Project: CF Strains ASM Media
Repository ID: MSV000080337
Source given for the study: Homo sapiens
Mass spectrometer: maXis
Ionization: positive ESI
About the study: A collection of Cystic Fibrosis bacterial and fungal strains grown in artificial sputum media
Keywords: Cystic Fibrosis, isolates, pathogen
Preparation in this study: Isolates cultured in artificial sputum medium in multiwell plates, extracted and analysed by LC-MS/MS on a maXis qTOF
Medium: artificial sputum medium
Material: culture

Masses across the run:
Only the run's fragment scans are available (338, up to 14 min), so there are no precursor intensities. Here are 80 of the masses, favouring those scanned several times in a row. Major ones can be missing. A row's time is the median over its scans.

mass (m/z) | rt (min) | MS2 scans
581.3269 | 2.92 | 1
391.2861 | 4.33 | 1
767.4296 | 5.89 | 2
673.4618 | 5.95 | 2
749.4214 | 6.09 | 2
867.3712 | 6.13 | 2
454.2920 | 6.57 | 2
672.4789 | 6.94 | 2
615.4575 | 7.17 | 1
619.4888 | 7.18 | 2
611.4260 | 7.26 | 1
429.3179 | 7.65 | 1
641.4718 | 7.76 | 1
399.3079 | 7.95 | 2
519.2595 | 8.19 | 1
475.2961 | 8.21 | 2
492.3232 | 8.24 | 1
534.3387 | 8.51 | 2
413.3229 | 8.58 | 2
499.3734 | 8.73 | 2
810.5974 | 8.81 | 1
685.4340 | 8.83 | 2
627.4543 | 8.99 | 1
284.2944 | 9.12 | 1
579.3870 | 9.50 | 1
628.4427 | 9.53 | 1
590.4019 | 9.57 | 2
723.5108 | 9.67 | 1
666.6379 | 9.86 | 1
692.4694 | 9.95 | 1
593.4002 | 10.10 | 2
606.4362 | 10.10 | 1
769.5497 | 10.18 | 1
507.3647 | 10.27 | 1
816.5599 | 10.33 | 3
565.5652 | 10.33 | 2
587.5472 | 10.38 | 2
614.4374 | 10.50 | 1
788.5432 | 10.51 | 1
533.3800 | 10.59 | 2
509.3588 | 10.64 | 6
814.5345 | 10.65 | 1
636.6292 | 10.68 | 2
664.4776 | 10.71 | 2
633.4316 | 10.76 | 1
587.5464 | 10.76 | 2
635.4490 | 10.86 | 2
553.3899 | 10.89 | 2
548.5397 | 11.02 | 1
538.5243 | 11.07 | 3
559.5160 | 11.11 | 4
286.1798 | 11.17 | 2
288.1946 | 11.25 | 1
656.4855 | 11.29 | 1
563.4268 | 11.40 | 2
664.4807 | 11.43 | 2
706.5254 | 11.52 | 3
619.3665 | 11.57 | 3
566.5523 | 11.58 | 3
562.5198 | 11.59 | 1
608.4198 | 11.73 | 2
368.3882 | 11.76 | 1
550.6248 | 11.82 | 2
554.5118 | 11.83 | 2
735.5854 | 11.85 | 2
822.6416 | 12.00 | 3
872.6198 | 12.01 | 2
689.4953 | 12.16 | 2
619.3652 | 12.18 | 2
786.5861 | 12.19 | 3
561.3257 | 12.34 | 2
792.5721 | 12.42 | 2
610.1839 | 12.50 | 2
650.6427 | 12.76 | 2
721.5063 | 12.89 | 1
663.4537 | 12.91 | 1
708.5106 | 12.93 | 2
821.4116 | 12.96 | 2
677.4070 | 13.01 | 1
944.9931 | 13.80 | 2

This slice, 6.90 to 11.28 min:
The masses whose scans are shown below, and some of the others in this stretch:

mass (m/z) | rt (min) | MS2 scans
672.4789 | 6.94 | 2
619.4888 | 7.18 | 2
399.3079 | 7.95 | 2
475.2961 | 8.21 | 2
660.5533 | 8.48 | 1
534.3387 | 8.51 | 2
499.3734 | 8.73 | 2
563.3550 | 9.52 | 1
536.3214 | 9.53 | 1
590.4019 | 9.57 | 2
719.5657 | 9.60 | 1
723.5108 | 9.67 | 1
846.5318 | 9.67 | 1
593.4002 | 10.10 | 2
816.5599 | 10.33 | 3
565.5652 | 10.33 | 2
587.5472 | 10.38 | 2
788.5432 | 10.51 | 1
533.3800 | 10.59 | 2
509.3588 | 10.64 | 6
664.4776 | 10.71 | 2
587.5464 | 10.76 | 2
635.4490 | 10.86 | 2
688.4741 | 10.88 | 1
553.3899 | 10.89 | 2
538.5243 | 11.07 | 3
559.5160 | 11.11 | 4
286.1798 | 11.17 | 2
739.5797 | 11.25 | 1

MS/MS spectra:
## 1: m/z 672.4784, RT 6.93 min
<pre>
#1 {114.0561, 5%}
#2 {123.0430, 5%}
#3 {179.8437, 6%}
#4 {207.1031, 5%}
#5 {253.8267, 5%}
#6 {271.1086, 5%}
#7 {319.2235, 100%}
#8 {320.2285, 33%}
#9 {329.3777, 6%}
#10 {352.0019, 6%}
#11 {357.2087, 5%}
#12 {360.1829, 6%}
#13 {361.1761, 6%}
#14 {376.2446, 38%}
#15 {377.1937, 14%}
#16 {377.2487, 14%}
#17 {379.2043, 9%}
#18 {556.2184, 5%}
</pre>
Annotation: Ion formula probably C40H66NO7+. This scan alone may not settle the call. Some main peaks are unassigned, so the spectrum may be mixed.

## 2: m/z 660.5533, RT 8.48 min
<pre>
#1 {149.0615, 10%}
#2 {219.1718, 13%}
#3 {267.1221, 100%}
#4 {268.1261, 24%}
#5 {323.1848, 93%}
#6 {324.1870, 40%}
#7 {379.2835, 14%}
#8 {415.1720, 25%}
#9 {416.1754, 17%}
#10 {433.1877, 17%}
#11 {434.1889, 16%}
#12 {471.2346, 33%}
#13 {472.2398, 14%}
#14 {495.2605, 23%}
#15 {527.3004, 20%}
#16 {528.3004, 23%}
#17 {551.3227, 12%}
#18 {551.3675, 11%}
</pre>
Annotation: Tentative formulas, best first: C41H74NO5+, score 0.10.

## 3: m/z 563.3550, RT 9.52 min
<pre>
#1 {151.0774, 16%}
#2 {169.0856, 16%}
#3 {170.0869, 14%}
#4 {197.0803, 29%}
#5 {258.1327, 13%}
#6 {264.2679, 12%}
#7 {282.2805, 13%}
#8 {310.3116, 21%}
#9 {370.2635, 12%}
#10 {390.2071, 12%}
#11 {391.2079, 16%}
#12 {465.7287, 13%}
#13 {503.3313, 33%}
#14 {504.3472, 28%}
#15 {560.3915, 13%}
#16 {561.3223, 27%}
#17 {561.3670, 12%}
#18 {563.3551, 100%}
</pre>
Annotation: Mass differences fit C2H4O2 to 503.3313.

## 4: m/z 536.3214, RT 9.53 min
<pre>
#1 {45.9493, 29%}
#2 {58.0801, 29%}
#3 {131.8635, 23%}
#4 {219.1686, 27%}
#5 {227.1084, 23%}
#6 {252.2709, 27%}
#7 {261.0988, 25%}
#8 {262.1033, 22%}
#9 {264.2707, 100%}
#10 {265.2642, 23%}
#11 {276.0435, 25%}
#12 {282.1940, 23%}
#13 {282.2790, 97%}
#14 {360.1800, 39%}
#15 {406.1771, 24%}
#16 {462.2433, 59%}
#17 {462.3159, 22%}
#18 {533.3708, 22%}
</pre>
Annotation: Unassigned.

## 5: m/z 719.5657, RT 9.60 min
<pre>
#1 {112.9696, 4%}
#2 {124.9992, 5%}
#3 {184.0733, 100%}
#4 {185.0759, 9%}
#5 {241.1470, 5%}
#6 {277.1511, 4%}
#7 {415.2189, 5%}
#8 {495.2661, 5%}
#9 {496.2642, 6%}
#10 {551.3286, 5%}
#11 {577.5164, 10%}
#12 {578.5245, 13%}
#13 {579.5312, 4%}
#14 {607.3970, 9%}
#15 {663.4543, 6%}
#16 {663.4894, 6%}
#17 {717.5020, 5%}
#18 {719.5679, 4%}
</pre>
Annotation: Ion formula probably C39H80N2O7P+. This scan alone may not settle the call.
Peaks: 719.5679 = C39H80N2O7P+ precursor; 578.5245 = C33H73NO4P+ (loss of C6H7NO3); 184.0733 = C5H15NO4P+

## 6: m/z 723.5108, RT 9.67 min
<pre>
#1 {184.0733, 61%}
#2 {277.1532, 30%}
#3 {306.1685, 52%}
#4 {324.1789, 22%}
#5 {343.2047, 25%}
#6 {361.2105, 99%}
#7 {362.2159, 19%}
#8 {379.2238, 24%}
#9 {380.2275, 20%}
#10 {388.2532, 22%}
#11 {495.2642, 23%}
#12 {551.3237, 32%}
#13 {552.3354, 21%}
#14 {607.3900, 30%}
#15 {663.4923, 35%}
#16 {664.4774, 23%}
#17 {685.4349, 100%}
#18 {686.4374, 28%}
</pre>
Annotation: Mass differences fit C2H4O2 to 663.4923.

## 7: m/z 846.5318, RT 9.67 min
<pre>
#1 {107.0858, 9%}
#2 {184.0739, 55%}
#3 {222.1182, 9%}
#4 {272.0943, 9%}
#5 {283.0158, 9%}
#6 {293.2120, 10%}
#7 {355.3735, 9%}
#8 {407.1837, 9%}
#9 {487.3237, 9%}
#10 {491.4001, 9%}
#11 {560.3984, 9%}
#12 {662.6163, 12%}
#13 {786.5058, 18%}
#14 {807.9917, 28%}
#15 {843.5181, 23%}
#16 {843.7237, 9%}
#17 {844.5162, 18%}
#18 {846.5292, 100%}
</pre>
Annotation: Mass differences fit C2H4O2 to 786.5058. Low-mass fragments fit 107.0858 C8H11+.

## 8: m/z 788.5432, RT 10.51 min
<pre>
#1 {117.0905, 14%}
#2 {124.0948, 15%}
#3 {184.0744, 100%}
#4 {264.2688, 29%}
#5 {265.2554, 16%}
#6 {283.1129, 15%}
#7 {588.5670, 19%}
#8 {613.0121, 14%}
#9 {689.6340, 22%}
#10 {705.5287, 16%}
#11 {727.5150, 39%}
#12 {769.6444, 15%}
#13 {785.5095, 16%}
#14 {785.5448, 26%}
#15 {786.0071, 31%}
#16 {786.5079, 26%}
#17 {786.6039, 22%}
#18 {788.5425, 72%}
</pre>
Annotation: Ion formula probably C42H79NO10P+.

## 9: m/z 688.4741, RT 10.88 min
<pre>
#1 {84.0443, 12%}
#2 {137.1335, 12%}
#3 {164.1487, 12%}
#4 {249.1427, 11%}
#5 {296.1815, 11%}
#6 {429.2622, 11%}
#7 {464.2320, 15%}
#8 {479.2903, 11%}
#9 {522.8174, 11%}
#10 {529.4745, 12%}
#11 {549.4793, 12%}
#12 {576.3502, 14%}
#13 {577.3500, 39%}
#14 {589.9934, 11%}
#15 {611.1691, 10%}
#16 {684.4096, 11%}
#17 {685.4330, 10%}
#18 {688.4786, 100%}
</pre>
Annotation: Low-mass fragments fit 137.1335 C10H17+, 84.0443 C4H6NO+. Commonly read as 84.0443 (glutamate or glutamine fragment), though other structures fit.

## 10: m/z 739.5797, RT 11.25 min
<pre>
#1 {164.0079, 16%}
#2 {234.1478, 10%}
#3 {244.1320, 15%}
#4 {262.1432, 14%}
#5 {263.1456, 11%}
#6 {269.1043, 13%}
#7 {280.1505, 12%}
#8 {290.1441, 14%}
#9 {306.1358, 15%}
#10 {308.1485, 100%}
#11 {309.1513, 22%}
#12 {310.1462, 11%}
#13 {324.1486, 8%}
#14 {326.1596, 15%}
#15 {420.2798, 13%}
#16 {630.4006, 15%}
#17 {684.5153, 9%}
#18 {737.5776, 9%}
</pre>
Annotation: Ion formula probably C45H80NaO6+. This spectrum alone may not be enough to confirm it. Some main peaks are unassigned, so the spectrum may be mixed.

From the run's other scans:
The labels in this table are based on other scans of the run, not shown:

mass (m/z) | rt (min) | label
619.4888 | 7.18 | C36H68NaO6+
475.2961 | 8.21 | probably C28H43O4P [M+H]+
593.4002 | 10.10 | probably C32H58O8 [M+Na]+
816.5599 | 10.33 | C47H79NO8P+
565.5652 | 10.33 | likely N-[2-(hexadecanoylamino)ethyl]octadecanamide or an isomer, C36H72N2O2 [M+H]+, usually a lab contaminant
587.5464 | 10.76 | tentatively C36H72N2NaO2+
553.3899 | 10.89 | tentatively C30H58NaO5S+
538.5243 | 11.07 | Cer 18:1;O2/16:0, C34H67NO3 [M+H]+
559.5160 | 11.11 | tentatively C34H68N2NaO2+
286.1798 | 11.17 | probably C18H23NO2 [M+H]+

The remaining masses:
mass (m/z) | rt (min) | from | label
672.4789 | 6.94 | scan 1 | tentatively C40H66NO7+ (the spectrum may be mixed)
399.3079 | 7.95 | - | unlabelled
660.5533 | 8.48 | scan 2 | unlabelled
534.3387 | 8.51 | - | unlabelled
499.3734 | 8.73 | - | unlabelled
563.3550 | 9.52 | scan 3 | unlabelled
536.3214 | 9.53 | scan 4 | unlabelled
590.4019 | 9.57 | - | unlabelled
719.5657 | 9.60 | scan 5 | tentatively C39H80N2O7P+
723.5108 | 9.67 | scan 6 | unlabelled
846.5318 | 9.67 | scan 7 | unlabelled
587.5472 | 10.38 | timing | probably [M+Na]+ of the molecule that gives 565.5652 (likely N-[2-(hexadecanoylamino)ethyl]octadecanamide or an isomer), usually a lab contaminant
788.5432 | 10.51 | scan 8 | tentatively C42H79NO10P+
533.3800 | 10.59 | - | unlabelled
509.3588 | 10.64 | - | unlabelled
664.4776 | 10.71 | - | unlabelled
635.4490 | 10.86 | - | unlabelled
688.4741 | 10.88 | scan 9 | unlabelled
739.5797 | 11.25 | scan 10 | tentatively C45H80NaO6+ (the spectrum may be mixed)

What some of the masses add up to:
- At 10.33 min, 2 masses probably come from one molecule, likely N-[2-(hexadecanoylamino)ethyl]octadecanamide or an isomer (C36H72N2O2), usually a lab contaminant: 565.5652 [M+H]+ and 587.5472 [M+Na]+.